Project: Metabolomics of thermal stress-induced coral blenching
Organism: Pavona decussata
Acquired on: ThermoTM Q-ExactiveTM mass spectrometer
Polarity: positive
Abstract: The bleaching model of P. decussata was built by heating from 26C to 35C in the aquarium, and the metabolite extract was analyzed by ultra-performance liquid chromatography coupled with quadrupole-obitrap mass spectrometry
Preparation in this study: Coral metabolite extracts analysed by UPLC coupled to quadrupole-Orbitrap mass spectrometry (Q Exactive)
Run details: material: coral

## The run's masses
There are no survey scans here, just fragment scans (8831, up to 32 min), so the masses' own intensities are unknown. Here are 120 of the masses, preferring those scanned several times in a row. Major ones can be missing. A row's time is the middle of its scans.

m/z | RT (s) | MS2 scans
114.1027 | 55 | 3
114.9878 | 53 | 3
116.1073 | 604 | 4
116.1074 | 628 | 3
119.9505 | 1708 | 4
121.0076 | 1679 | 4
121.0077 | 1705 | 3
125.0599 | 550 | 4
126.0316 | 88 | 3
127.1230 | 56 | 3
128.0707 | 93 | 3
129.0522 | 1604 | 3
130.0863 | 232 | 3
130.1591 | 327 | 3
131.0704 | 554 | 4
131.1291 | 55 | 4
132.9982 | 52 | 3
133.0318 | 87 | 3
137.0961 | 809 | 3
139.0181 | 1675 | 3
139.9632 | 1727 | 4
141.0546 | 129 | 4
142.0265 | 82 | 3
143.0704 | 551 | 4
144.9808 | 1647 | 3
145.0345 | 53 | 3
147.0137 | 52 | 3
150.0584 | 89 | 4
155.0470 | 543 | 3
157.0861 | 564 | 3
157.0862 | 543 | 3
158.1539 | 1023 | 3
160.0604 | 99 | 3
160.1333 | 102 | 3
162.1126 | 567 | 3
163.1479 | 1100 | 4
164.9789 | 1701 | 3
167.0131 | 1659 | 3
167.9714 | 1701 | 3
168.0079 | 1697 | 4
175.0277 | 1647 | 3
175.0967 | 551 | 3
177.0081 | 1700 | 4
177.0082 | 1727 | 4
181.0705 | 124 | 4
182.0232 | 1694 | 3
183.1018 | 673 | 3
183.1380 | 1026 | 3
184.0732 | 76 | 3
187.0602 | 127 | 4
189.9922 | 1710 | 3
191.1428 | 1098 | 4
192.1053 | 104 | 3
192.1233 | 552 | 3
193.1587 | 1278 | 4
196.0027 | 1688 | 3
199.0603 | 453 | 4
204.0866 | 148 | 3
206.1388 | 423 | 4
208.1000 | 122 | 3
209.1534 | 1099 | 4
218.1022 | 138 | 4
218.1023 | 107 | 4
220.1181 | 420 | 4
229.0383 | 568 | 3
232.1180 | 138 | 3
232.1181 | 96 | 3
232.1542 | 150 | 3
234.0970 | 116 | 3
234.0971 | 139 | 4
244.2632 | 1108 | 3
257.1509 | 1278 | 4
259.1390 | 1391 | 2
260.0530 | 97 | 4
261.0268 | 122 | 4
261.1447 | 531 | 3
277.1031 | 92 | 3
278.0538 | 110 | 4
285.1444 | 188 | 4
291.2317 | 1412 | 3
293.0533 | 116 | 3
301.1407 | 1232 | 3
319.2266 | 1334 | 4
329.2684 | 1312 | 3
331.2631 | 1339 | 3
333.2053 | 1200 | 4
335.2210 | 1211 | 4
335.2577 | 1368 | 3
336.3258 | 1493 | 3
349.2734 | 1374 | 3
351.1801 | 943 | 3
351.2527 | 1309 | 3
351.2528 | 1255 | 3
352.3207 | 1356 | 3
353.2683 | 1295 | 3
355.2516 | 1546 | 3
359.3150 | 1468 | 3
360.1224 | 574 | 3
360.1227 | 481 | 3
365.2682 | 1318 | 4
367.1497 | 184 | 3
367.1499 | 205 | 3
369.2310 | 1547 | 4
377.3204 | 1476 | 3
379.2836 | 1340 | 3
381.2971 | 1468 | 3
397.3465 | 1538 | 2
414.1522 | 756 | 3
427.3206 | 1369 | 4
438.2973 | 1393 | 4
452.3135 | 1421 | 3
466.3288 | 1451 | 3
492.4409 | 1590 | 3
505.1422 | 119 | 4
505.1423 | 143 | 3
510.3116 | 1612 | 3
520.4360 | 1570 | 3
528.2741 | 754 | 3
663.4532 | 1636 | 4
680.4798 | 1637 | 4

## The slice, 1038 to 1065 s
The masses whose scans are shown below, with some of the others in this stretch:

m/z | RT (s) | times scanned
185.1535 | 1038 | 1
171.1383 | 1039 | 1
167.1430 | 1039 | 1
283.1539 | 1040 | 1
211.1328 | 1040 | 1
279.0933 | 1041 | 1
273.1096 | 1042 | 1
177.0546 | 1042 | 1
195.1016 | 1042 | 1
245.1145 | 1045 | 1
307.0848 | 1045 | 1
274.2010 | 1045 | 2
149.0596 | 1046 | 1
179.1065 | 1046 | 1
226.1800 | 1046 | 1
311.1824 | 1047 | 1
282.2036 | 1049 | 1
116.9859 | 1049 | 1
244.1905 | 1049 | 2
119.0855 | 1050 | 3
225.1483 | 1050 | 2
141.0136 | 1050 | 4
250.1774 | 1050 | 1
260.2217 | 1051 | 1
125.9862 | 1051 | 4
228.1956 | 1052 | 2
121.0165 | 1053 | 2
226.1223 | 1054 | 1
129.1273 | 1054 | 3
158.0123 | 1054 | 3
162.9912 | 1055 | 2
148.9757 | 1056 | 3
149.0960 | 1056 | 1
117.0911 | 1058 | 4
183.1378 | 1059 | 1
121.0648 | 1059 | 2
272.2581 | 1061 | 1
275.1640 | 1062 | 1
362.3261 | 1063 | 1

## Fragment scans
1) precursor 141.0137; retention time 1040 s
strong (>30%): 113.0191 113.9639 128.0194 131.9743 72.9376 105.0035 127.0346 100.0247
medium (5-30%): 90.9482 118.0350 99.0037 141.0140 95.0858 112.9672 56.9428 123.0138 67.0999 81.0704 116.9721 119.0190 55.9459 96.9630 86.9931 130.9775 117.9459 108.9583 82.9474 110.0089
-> Likely inorganic or metal-containing ion. A better scan would help confirm this. (p = 0.78)

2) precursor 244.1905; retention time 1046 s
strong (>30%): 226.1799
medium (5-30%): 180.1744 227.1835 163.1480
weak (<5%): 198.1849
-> Ion C13H26NO3+, likely [M+H]+ of C13H25NO3; structure open. (p = 0.97). Class: Fatty Acyls.
Ranked candidates for C13H25NO3 [M+H]+: 21% 13-amino-13-oxotridecanoic acid, NC(=O)CCCCCCCCCCCC(=O)O (in silico); 79% none of these
Assigned peaks: 163.1480 C12H19+; 180.1744 C12H22N+ (CH2O2 + H2O lost); 198.1849 C12H24NO+ (CH2O2 lost); 226.1799 C13H24NO2+ (H2O lost)

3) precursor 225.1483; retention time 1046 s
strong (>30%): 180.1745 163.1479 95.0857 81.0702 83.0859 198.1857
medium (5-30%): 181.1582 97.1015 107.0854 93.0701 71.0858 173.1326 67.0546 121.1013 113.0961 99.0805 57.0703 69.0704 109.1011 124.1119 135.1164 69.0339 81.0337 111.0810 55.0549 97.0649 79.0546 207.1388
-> The ion is C13H21O3+. (p = 0.98).
Assigned peaks: 55.0549 C4H7+; 57.0703 C4H9+; 67.0546 C5H7+; 69.0339 C4H5O+; 69.0704 C5H9+; 71.0858 C5H11+; 79.0546 C6H7+; 81.0337 C5H5O+; 81.0702 C6H9+; 83.0859 C6H11+; 93.0701 C7H9+; 95.0857 C7H11+; 97.0649 C6H9O+; 97.1015 C7H13+; 99.0805 C6H11O+; 107.0854 C8H11+; 109.1011 C8H13+; 111.0810 C7H11O+; 113.0961 C7H13O+; 121.1013 C9H13+; 135.1164 C10H15+ (C3H6O3 lost); 163.1479 C12H19+ (CH2O3 lost); 181.1582 C12H21O+ (CO2 lost); 207.1388 C13H19O2+ (H2O lost)

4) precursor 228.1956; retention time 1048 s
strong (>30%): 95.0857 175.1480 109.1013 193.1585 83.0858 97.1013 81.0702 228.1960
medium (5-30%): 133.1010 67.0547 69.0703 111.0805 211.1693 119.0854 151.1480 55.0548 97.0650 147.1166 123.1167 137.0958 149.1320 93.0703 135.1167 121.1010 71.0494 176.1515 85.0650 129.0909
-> The ion is C13H26NO2+. (p = 1.00).
Assigned peaks: 55.0548 C4H7+; 67.0547 C5H7+; 69.0703 C5H9+; 71.0494 C4H7O+; 81.0702 C6H9+; 83.0858 C6H11+; 85.0650 C5H9O+; 93.0703 C7H9+; 95.0857 C7H11+; 97.0650 C6H9O+; 97.1013 C7H13+; 109.1013 C8H13+; 111.0805 C7H11O+; 119.0854 C9H11+; 121.1010 C9H13+; 123.1167 C9H15+; 129.0909 C7H13O2+ (C6H13N lost); 133.1010 C10H13+; 135.1167 C10H15+; 147.1166 C11H15+; 149.1320 C11H17+; 151.1480 C11H19+ (C2H7NO2 lost); 175.1480 C13H19+ (2 H2O + NH3 lost); 193.1585 C13H21O+ (H2O + NH3 lost); 211.1693 C13H23O2+ (NH3 lost); 228.1960 C13H26NO2+ precursor

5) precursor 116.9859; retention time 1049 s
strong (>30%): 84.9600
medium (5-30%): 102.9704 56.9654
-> Likely inorganic or metal-containing ion. (p = 0.80)

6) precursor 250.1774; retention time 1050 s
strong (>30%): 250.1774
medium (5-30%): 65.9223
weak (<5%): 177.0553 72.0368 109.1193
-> The ion is C13H25NNaO2+. Another ion of the same compound would help confirm this.

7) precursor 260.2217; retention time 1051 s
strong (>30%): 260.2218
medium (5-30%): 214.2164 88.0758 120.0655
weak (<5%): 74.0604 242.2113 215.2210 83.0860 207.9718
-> Ion C14H30NO3+, likely [M+H]+ of C14H29NO3; structure open. (p = 0.96). Class: Carboxylic acids and derivatives.
Ranked candidates for C14H29NO3 [M+H]+: 7% CCCCCCCCCCN(CCO)CC(=O)O (in silico); 4% CCCCCCCCCCNC(C(=O)O)C(C)O; 89% none of these
Assigned peaks: 74.0604 C3H8NO+; 83.0860 C6H11+; 88.0758 C4H10NO+; 120.0655 C4H10NO3+; 214.2164 C13H28NO+ (CH2O2 lost); 242.2113 C14H28NO2+ (H2O lost); 260.2218 C14H30NO3+ precursor

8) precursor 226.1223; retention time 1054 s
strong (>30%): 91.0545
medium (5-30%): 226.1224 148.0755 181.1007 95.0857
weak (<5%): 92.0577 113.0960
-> Ion C15H16NO+, likely [M+H]+ of C15H15NO; structure open. (p = 0.98).
Ranked candidates for C15H15NO [M+H]+: 35% N,N-dibenzylformamide, O=CN(Cc1ccccc1)Cc1ccccc1; 12% N-Benzyl-2-phenylacetamide, O=C(Cc1ccccc1)NCc1ccccc1; 53% none of these
Assigned peaks: 91.0545 C7H7+; 95.0857 C7H11+; 148.0755 C9H10NO+ (C6H6 lost); 181.1007 C14H13+ (CH3NO lost); 226.1224 C15H16NO+ precursor

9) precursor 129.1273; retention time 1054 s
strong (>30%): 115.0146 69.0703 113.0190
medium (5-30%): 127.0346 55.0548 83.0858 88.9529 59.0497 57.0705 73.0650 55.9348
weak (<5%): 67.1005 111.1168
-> Ion C8H17O+, likely [M+H]+ of C8H16O; structure open. Much of the strong signal is not assigned to this ion.

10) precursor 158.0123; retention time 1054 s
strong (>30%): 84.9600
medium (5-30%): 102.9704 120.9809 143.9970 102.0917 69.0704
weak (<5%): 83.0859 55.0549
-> Likely calcium adduct ion: CaC4H8NO3+. (p = 0.67)

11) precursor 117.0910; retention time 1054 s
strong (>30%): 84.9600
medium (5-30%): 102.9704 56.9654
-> Ion formula probably C6H13O2+. Much of the strong signal is not assigned to this ion.

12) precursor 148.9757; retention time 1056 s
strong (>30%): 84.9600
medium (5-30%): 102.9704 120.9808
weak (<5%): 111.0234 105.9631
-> Losses from the precursor: CO to 120.9808, CH2O2 to 102.9704, CH2O2 + H2O to 84.9600. No formula scored well. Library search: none.

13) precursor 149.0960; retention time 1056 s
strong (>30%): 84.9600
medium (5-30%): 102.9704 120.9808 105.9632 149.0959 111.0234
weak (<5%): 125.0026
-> Ion formula probably C10H13O+. The call may need more than this one scan. Much of the strong signal is not assigned to this ion.

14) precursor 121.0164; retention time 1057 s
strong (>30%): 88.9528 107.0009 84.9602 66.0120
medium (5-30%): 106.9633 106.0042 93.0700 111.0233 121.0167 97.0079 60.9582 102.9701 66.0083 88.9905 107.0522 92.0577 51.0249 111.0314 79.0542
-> Losses from the precursor: CH4O to 88.9905. No formula scored well. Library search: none.

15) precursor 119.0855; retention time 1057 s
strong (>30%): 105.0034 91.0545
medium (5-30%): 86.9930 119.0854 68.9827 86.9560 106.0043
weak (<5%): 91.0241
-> Losses from the precursor: C2H4 to 91.0545. Fragments with one fitting formula: 91.0545 C7H7+. No formula scored well. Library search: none.

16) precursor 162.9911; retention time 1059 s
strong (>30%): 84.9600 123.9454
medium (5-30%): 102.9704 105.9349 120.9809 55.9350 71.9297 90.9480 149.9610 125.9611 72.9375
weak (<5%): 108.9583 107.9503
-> Likely inorganic or metal-containing ion. (p = 0.80)

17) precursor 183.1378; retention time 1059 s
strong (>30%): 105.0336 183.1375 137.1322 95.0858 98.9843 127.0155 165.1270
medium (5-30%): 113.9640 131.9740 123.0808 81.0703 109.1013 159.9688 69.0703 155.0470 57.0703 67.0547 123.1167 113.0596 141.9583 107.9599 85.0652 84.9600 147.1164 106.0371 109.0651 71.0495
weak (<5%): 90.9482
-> Ion C11H19O2+, likely [M+H]+ of C11H18O2; structure open.

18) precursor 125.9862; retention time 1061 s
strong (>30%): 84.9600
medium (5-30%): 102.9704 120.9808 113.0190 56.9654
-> Likely calcium adduct ion: CaC3H4NO2+. (p = 0.65)

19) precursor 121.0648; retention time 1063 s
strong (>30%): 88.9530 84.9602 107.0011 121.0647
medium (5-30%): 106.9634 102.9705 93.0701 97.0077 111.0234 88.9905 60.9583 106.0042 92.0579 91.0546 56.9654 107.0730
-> Ion formula probably C8H9O+. The call may need more than this one scan. Much of the strong signal is not assigned to this ion.

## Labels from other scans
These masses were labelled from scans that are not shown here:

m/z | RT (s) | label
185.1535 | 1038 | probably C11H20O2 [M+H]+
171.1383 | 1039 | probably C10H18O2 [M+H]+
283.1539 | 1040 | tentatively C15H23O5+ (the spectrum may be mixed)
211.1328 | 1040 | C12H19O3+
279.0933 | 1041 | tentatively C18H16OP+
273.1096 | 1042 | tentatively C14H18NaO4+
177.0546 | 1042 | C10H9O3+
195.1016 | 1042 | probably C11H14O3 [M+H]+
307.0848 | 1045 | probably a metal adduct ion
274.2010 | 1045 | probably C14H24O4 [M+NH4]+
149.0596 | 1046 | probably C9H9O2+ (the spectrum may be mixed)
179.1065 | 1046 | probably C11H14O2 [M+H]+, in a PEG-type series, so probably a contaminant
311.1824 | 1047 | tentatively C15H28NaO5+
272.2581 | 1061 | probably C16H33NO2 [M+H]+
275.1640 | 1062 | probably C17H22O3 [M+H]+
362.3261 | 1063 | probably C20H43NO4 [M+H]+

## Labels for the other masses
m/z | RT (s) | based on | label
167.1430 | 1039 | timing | probably [M+H-H2O]+ of the molecule that gives 185.1535 (C11H20O2)
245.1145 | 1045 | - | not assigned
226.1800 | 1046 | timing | probably [M+H-H2O]+ of the molecule that gives 244.1905 (C13H25NO3)
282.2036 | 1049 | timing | probably [M+Na]+ of the molecule that gives 260.2217 (C14H29NO3)
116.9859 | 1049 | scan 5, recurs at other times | probably an inorganic or metal-containing ion (perhaps background, or a peak's tail)
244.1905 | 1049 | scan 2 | probably C13H25NO3 [M+H]+
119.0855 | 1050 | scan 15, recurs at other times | not assigned (perhaps background, or a peak's tail)
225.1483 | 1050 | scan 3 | C13H21O3+
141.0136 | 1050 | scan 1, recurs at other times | probably an inorganic or metal-containing ion (perhaps background, or a peak's tail)
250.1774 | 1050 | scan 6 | probably C13H25NNaO2+
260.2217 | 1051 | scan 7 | probably C14H29NO3 [M+H]+
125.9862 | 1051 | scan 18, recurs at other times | probably a calcium adduct ion (perhaps background, or a peak's tail)
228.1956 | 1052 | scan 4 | C13H26NO2+
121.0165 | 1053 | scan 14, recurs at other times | not assigned (perhaps background, or a peak's tail)
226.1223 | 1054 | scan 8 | probably C15H15NO [M+H]+
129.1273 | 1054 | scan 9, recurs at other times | probably C8H16O [M+H]+ (the spectrum may be mixed) (perhaps background, or a peak's tail)
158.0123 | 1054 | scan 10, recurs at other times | probably a calcium adduct ion (perhaps background, or a peak's tail)
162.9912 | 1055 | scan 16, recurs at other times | probably an inorganic or metal-containing ion (perhaps background, or a peak's tail)
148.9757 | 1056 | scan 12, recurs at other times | not assigned (perhaps background, or a peak's tail)
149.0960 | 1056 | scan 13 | tentatively C10H13O+ (the spectrum may be mixed)
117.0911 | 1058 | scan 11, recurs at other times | tentatively C6H13O2+ (the spectrum may be mixed) (perhaps background, or a peak's tail)
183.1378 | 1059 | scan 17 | probably C11H18O2 [M+H]+
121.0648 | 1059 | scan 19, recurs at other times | tentatively C8H9O+ (the spectrum may be mixed) (perhaps background, or a peak's tail)

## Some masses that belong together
- At 1038 s, 2 masses probably come from one molecule, C11H20O2: 185.1535 [M+H]+ and 167.1430 [M+H-H2O]+.
- At 1049 s, 2 masses probably come from one molecule, C13H25NO3: 244.1905 [M+H]+ and 226.1800 [M+H-H2O]+.
- At 1051 s, 2 masses probably come from one molecule, C14H29NO3: 260.2217 [M+H]+ and 282.2036 [M+Na]+.